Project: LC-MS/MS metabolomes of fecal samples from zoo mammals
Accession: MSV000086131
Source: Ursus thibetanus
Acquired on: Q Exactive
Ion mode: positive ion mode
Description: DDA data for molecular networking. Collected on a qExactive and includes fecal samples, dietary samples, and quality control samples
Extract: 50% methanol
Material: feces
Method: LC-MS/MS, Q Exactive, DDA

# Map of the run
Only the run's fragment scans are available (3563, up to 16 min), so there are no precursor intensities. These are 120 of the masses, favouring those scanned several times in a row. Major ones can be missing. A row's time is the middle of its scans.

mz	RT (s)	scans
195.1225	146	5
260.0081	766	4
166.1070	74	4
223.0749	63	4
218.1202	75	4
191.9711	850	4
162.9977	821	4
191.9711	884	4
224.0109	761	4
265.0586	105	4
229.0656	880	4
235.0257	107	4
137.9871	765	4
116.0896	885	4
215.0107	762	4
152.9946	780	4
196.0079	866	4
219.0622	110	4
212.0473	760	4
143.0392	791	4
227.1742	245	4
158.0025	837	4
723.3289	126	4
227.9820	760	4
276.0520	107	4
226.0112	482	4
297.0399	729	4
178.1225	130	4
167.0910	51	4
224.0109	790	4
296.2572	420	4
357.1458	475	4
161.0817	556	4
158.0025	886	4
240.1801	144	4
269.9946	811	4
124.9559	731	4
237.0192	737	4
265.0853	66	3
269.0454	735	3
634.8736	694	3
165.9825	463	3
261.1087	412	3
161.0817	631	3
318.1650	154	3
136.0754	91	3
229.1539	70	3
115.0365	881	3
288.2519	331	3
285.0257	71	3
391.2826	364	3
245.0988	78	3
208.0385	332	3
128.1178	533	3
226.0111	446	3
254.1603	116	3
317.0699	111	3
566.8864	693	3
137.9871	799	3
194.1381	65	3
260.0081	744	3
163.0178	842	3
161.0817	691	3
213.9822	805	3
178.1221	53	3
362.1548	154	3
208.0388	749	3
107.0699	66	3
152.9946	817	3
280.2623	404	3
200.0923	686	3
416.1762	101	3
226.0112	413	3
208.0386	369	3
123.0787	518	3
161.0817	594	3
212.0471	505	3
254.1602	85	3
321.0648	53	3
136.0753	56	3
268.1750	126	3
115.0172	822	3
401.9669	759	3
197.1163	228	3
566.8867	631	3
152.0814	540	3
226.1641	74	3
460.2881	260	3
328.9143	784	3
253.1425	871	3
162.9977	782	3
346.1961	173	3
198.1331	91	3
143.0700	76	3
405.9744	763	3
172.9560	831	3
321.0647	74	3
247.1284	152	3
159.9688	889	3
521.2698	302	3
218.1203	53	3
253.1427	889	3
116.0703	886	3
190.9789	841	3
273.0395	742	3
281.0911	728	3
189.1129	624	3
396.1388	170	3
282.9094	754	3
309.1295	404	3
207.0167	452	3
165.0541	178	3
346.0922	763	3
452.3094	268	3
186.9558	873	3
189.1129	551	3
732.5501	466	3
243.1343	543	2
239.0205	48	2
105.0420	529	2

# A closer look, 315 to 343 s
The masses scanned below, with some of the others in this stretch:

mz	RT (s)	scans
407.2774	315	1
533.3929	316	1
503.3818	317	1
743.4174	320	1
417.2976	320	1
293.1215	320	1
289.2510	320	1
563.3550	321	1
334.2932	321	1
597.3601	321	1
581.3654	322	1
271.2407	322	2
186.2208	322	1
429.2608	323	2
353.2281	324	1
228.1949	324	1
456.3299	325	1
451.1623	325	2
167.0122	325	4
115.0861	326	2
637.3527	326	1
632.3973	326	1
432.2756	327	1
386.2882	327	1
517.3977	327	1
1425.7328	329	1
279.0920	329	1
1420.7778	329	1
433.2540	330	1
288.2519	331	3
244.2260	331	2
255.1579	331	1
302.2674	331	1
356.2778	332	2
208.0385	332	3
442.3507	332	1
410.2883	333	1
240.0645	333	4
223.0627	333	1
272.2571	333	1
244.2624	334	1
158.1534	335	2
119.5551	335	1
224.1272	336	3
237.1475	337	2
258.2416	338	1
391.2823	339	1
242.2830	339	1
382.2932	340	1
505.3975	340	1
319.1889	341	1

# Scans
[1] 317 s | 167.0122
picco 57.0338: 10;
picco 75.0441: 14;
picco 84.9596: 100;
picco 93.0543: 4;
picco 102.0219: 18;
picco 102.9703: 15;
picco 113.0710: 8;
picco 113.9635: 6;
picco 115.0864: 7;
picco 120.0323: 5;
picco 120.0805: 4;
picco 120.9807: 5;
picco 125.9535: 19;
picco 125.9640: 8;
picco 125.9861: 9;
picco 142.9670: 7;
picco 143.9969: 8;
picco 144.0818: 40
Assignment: Likely calcium adduct ion: CaC5H7N2O2+. (p = 0.60)

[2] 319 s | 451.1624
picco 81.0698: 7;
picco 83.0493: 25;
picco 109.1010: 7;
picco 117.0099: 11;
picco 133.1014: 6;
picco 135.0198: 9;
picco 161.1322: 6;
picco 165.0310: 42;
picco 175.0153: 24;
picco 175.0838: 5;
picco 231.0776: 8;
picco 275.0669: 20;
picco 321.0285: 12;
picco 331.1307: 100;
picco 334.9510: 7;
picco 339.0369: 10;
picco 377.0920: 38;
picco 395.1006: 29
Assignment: Precursor loses C4H8 to 395.1006. Low-mass fragments fit 161.1322 C12H17+, 133.1014 C10H13+, 109.1010 C8H13+, 83.0493 C5H7O+, 81.0698 C6H9+.

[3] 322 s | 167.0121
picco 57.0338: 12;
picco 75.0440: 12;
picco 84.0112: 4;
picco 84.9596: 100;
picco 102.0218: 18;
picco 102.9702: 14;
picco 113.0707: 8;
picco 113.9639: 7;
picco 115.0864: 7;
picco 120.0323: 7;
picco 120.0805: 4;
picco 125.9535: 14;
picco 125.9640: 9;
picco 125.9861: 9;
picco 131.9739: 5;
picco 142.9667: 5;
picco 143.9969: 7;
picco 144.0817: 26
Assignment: Likely calcium adduct ion: CaC5H7N2O2+. (p = 0.60)

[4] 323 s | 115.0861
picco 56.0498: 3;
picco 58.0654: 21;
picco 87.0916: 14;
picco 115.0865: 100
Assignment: [M+H]+ of C5H10N2O; best candidate, uncertain: 1,3-Dimethyl-2-imidazolidinone, CN1CCN(C)C1=O. (p = 0.68).
Peak assignments:
  115.0865: precursor
  87.0916: C4H11N2+ (CO lost)
  58.0654: C3H8N+ (C2H3NO lost)
  56.0498: C3H6N+ (C2H5NO lost)
Structure candidates for C5H10N2O [M+H]+, most likely first:
  1,3-Dimethyl-2-imidazolidinone, CN1CCN(C)C1=O (0.68)
  1-methylpiperazin-2-one, CN1CCNCC1=O (0.07)
  other (0.25)

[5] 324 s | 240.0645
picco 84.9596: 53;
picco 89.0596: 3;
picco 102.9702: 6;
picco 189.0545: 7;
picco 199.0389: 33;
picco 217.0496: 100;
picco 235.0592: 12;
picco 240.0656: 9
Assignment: Likely calcium adduct ion: CaC8H14N3O3+. (p = 0.84)

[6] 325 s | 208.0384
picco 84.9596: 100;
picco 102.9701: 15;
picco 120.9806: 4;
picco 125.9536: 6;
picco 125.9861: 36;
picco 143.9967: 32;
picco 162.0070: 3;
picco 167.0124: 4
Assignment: Likely calcium adduct ion: CaC7H10N3O2+. (p = 0.80)

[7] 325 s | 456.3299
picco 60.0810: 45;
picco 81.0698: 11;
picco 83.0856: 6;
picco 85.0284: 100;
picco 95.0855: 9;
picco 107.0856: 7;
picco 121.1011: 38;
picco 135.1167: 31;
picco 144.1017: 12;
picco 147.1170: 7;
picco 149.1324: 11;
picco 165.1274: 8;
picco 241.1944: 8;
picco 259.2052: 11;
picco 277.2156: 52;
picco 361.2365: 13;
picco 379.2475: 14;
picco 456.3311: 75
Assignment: Lipid: CAR 18:2;O2 (C25H45NO6, [M+H]+). The places of the oxygens and of any double bond are not determined.
Peak assignments:
  456.3311: precursor
  379.2475: C22H35O5+
  361.2365: C22H33O4+
  277.2156: C18H29O2+ (C7H17NO4 lost)
  241.1944: C18H25+
  165.1274: C11H17O+
  149.1324: C11H17+
  147.1170: C11H15+
  144.1017: C7H14NO2+
  135.1167: C10H15+
  121.1011: C9H13+
  107.0856: C8H11+
  95.0855: C7H11+
  85.0284: C4H5O2+
  83.0856: C6H11+
  81.0698: C6H9+
  60.0810: C3H10N+

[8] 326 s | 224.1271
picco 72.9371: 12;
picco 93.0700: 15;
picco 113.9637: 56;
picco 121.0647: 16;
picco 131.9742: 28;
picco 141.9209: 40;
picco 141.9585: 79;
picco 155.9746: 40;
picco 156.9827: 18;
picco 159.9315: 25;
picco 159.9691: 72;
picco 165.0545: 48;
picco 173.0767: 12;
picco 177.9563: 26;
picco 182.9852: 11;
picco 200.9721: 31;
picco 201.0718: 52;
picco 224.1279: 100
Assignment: Tentative composition C12H18NO3+. This spectrum alone may not be enough to confirm it. Much of the strong signal is not assigned to this ion.

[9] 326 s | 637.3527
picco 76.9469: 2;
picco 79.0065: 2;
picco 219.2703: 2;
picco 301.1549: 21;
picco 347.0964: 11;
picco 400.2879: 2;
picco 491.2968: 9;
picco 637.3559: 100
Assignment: Likely formula C32H54O11 ([M+Na]+, ion C32H54NaO11+). (p = 0.93). Likely class: Prenol lipids. This ion alone may not settle the call.
Peak assignments:
  637.3559: precursor
  491.2968: C26H44NaO7+ (C6H10O4 lost)
  347.0964: C14H19O10+

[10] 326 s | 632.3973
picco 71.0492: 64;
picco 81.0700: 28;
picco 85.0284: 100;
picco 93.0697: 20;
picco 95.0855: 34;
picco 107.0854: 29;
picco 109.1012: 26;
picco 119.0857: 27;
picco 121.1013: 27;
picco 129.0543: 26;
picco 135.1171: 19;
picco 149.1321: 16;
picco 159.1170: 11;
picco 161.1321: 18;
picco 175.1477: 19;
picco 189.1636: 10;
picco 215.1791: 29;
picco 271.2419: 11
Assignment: Comes out with scan 9, and the two masses fit one molecule, C32H54O11, as [M+Na]+ there and [M+NH4]+ here. That would make the ion C32H58NO11+.
Peak assignments:
  271.2419: C20H31+
  215.1791: C16H23+
  189.1636: C14H21+
  175.1477: C13H19+
  161.1321: C12H17+
  159.1170: C12H15+
  149.1321: C11H17+
  135.1171: C10H15+
  129.0543: C6H9O3+
  121.1013: C9H13+
  119.0857: C9H11+
  109.1012: C8H13+
  107.0854: C8H11+
  95.0855: C7H11+
  93.0697: C7H9+
  85.0284: C4H5O2+
  81.0700: C6H9+
  71.0492: C4H7O+

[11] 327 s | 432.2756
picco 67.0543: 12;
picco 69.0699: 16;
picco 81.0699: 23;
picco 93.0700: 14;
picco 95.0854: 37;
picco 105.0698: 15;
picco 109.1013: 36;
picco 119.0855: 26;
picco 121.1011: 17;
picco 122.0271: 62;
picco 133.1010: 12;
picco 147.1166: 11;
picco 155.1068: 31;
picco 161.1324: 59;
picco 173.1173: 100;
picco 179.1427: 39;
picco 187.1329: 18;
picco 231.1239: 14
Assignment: Likely formula C22H41NO5S ([M+H]+, ion C22H42NO5S+). (p = 0.74).
Peak assignments:
  187.1329: C10H19O3+
  179.1427: C12H19O+
  173.1173: C9H17O3+
  161.1324: C12H17+
  155.1068: C9H15O2+
  147.1166: C11H15+
  133.1010: C10H13+
  122.0271: C3H8NO2S+
  121.1011: C9H13+
  119.0855: C9H11+
  109.1013: C8H13+
  105.0698: C8H9+
  95.0854: C7H11+
  93.0700: C7H9+
  81.0699: C6H9+
  69.0699: C5H9+
  67.0543: C5H7+

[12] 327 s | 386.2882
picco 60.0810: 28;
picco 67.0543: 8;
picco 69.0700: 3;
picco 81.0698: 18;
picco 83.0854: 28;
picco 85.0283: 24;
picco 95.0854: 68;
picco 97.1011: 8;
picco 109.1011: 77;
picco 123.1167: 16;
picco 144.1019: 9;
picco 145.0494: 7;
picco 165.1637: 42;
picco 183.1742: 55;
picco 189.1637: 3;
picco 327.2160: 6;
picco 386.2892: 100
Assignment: Ion formula C21H40NO5+; adduct and structure open. (p = 1.00).
Peak assignments:
  386.2892: precursor
  327.2160: C18H31O5+ (C3H9N lost)
  183.1742: C12H23O+
  165.1637: C12H21+
  145.0494: C6H9O4+
  144.1019: C7H14NO2+
  123.1167: C9H15+
  109.1011: C8H13+
  97.1011: C7H13+
  95.0854: C7H11+
  85.0283: C4H5O2+
  83.0854: C6H11+
  81.0698: C6H9+
  69.0700: C5H9+
  67.0543: C5H7+
  60.0810: C3H10N+

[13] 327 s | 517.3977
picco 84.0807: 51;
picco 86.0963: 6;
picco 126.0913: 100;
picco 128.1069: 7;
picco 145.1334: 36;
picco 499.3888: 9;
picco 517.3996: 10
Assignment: Ion formula C31H53N2O4+; adduct and structure open. (p = 0.97).
Peak assignments:
  517.3996: precursor
  499.3888: C31H51N2O3+ (H2O lost)
  145.1334: C7H17N2O+
  128.1069: C7H14NO+
  126.0913: C7H12NO+
  86.0963: C5H12N+
  84.0807: C5H10N+
Structure candidates for C31H54N2O5 [M+H-H2O]+, most likely first:
  CC(=O)NCCCCCNC(=O)CCC(C)C1CCC2C3C(O)C(O)C4CC(O)CCC4(C)C3CCC12C (in silico) (0.08)
  N-acetyl-cadaverine-CA, CC(=O)NCCCCCNC(=O)CCC(C)C1CCC2C3C(O)CC4CC(O)CCC4(C)C3CC(O)C12C (in silico) (0.03)
  other (0.89)

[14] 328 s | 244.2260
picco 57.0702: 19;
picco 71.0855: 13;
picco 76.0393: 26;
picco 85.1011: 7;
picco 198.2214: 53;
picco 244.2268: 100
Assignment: [M+H]+ of C14H29NO2; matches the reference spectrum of CCCCCCCCCCCCNCC(=O)O. Branching and double-bond position are not determined by this spectrum.
Peak assignments:
  244.2268: precursor
  198.2214: C13H28N+ (CH2O2 lost)
  85.1011: C6H13+ (C8H17NO2 lost)
  76.0393: C2H6NO2+ (C12H24 lost)
  71.0855: C5H11+ (C9H19NO2 lost)
  57.0702: C4H9+ (C10H21NO2 lost)

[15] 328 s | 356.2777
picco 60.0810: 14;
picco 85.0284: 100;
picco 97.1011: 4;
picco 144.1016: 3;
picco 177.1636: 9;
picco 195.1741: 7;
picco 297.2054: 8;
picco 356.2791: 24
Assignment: Lipid: CAR 13:1 (C20H37NO4, [M+H]+). The chain is known only by its carbons and double bonds.
Peak assignments:
  356.2791: precursor
  297.2054: C17H29O4+ (C3H9N lost)
  195.1741: C13H23O+ (C7H15NO3 lost)
  177.1636: C13H21+ (C7H17NO4 lost)
  97.1011: C7H13+
  85.0284: C4H5O2+
  60.0810: C3H10N+

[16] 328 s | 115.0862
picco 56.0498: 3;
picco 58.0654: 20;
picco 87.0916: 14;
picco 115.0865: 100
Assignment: Ion formula C5H11N2O+; adduct and structure open. May be an in-source fragment. (p = 1.00).
Peak assignments:
  115.0865: precursor
  87.0916: C4H11N2+ (CO lost)
  58.0654: C3H8N+ (C2H3NO lost)
  56.0498: C3H6N+ (C2H5NO lost)

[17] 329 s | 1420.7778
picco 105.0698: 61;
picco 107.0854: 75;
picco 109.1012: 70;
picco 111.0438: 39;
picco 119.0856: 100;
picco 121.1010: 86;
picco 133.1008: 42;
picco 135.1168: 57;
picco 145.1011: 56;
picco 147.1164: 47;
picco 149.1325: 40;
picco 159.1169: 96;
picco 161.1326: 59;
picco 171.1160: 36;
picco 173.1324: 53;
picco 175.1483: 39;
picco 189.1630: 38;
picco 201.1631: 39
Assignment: Tentative composition C70H118NO28+. (p = 0.57).
Peak assignments:
  201.1631: C15H21+
  189.1630: C14H21+
  175.1483: C13H19+
  173.1324: C13H17+
  171.1160: C13H15+
  161.1326: C12H17+
  159.1169: C12H15+
  149.1325: C11H17+
  147.1164: C11H15+
  145.1011: C11H13+
  135.1168: C10H15+
  133.1008: C10H13+
  121.1010: C9H13+
  119.0856: C9H11+
  111.0438: C6H7O2+
  109.1012: C8H13+
  107.0854: C8H11+
  105.0698: C8H9+

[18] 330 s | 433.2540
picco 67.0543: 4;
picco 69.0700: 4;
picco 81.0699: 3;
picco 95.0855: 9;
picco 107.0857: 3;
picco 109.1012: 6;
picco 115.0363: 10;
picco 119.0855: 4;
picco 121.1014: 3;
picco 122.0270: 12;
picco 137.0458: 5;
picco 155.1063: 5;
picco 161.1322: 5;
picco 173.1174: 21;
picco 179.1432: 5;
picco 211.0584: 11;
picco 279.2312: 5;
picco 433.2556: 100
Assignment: Low-mass fragments fit 173.1174 C9H17O3+, 161.1322 C12H17+, 155.1063 C9H15O2+, 137.0458 C5H5N4O+, 121.1014 C9H13+, 119.0855 C9H11+, 109.1012 C8H13+, 107.0857 C8H11+, 95.0855 C7H11+, 81.0699 C6H9+, 69.0700 C5H9+, 67.0543 C5H7+.

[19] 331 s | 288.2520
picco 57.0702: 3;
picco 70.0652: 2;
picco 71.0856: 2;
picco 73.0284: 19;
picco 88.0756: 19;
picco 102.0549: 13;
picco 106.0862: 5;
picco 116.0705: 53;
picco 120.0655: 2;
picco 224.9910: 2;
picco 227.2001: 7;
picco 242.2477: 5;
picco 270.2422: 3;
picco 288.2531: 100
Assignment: Likely formula C16H33NO3 ([M+H]+, ion C16H34NO3+). (p = 0.86).
Peak assignments:
  288.2531: precursor
  270.2422: C16H32NO2+ (H2O lost)
  242.2477: C15H32NO+ (CH2O2 lost)
  227.2001: C14H27O2+ (C2H7NO lost)
  116.0705: C5H10NO2+ (C11H24O lost)
  106.0862: C4H12NO2+ (C12H22O lost)
  102.0549: C4H8NO2+ (C12H26O lost)
  88.0756: C4H10NO+
  73.0284: C3H5O2+
  71.0856: C5H11+
  70.0652: C4H8N+
  57.0702: C4H9+

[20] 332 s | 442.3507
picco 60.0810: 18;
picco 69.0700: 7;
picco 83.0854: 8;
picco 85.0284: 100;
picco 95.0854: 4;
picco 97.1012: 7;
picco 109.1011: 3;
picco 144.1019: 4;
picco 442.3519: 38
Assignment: [M+H]+ of CAR 18:1;O, C25H47NO5 (rule-based lipid annotation). Only the carbons, unsaturation and extra oxygens of the chain are known.
Peak assignments:
  442.3519: precursor
  144.1019: C7H14NO2+
  97.1012: C7H13+
  85.0284: C4H5O2+
  83.0854: C6H11+
  69.0700: C5H9+
  60.0810: C3H10N+

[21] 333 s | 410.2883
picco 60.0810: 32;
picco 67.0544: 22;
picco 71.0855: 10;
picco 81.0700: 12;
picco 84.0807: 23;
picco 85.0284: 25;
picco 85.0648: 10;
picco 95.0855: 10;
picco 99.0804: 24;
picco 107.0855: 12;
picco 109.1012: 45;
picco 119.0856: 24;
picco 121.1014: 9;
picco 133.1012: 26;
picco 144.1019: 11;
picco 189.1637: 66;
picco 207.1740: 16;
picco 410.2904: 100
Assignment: Ion formula C23H40NO5+; adduct and structure open. (p = 0.98).
Peak assignments:
  410.2904: precursor
  207.1740: C14H23O+
  189.1637: C14H21+
  144.1019: C7H14NO2+
  133.1012: C10H13+
  121.1014: C9H13+
  119.0856: C9H11+
  109.1012: C8H13+
  107.0855: C8H11+
  99.0804: C6H11O+
  95.0855: C7H11+
  85.0648: C5H9O+
  85.0284: C4H5O2+
  84.0807: C5H10N+
  81.0700: C6H9+
  71.0855: C5H11+
  67.0544: C5H7+
  60.0810: C3H10N+

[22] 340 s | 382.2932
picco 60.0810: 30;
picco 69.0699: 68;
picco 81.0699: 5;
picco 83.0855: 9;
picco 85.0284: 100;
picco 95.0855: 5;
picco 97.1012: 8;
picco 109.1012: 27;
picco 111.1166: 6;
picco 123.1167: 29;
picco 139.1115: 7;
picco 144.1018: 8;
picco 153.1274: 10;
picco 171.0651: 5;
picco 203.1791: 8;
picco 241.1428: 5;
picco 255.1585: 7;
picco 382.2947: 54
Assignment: acylcarnitine; CAR 15:2; C22H39NO4; [M+H]+. Double-bond position and branching are not determined.
Peak assignments:
  382.2947: precursor
  255.1585: C14H23O4+ (C8H17N lost)
  241.1428: C13H21O4+ (C9H19N lost)
  203.1791: C15H23+ (C7H17NO4 lost)
  171.0651: C8H11O4+
  153.1274: C10H17O+
  144.1018: C7H14NO2+
  139.1115: C9H15O+
  123.1167: C9H15+
  111.1166: C8H15+
  109.1012: C8H13+
  97.1012: C7H13+
  95.0855: C7H11+
  85.0284: C4H5O2+
  83.0855: C6H11+
  81.0699: C6H9+
  69.0699: C5H9+
  60.0810: C3H10N+

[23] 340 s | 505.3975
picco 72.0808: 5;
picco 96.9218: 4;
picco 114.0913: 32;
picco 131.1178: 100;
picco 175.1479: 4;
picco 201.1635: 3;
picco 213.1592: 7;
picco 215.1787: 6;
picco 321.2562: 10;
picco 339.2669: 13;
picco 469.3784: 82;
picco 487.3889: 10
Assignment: Level 3: related to the [M+H]+ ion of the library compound, CC(CCC(=O)N1CCNCC1)C1CCC2C3C(O)CC4CC(O)CCC4(C)C3CCC12C, with +C2H4O (+44.0262 Da). Formula C30H52N2O4, [M+H]+. The scaffold is a hypothesis.
Peak assignments:
  487.3889: C30H51N2O3+ (H2O lost)
  469.3784: C30H49N2O2+ (2 H2O lost)
  215.1787: C16H23+
  213.1592: C11H21N2O2+
  201.1635: C15H21+
  175.1479: C13H19+
  131.1178: C6H15N2O+
  114.0913: C6H12NO+

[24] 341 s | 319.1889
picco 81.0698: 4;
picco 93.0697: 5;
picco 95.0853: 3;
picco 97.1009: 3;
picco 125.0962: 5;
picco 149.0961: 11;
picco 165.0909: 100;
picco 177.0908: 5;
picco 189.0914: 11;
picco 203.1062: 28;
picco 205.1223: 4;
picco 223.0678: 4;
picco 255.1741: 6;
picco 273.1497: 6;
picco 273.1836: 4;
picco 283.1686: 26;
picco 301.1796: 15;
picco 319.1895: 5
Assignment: Ion formula C19H27O4+; adduct and structure open. (p = 1.00).
Peak assignments:
  319.1895: precursor
  301.1796: C19H25O3+ (H2O lost)
  283.1686: C19H23O2+ (2 H2O lost)
  273.1836: C18H25O2+ (CH2O2 lost)
  255.1741: C18H23O+ (CH2O2 + H2O lost)
  205.1223: C13H17O2+ (C6H10O2 lost)
  203.1062: C13H15O2+ (C6H12O2 lost)
  189.0914: C12H13O2+ (C7H14O2 lost)
  177.0908: C11H13O2+ (C8H14O2 lost)
  165.0909: C10H13O2+ (C9H14O2 lost)
  149.0961: C10H13O+ (C9H14O3 lost)
  125.0962: C8H13O+ (C11H14O3 lost)
  93.0697: C7H9+
  81.0698: C6H9+

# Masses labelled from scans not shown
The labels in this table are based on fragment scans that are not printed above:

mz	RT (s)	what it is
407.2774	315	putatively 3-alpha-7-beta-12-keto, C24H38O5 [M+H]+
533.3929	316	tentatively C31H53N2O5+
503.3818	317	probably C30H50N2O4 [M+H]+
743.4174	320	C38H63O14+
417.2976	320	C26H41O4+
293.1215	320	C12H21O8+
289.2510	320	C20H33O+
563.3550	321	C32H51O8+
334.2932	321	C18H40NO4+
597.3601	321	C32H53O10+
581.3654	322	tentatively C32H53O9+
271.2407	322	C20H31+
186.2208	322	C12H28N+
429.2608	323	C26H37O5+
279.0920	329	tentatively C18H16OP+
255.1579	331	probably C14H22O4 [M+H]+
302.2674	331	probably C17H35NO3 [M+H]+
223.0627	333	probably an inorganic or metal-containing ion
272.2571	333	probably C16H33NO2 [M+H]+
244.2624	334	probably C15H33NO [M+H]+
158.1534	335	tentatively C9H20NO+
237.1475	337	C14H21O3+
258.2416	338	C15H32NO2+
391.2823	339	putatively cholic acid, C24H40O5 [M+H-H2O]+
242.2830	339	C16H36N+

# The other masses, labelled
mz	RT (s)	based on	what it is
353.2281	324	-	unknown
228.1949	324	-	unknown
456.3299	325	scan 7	CAR 18:2;O2, C25H45NO6 [M+H]+
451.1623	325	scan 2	unknown
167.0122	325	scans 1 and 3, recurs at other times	probably a calcium adduct ion (perhaps background, or a peak's tail)
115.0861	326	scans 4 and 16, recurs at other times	tentatively 1,3-Dimethyl-2-imidazolidinone, C5H10N2O [M+H]+ (perhaps background, or a peak's tail)
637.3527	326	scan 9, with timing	probably [M+Na]+ of the molecule that gives 632.3973 (C32H54O11)
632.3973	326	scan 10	probably C32H54O11 [M+NH4]+
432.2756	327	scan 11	probably C22H41NO5S [M+H]+
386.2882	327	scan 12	C21H40NO5+
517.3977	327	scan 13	C31H53N2O4+
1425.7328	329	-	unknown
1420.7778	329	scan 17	tentatively C70H118NO28+
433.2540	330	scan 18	unknown
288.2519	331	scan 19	probably C16H33NO3 [M+H]+
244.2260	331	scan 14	putatively CCCCCCCCCCCCNCC(=O)O or an isomer, C14H29NO2 [M+H]+, usually a lab contaminant
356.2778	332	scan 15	CAR 13:1, C20H37NO4 [M+H]+
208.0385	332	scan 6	probably a calcium adduct ion
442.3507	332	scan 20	CAR 18:1;O, C25H47NO5 [M+H]+
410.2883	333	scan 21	C23H40NO5+
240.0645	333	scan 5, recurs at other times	probably a calcium adduct ion (perhaps background, or a peak's tail)
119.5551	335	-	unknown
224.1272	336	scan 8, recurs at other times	tentatively C12H18NO3+ (the spectrum may be mixed) (perhaps background, or a peak's tail)
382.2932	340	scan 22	CAR 15:2, C22H39NO4 [M+H]+
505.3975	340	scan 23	probably C30H52N2O4 [M+H]+
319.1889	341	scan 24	C19H27O4+

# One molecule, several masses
- At 326 s, 2 masses probably come from one molecule, C32H54O11: 632.3973 [M+NH4]+ and 637.3527 [M+Na]+.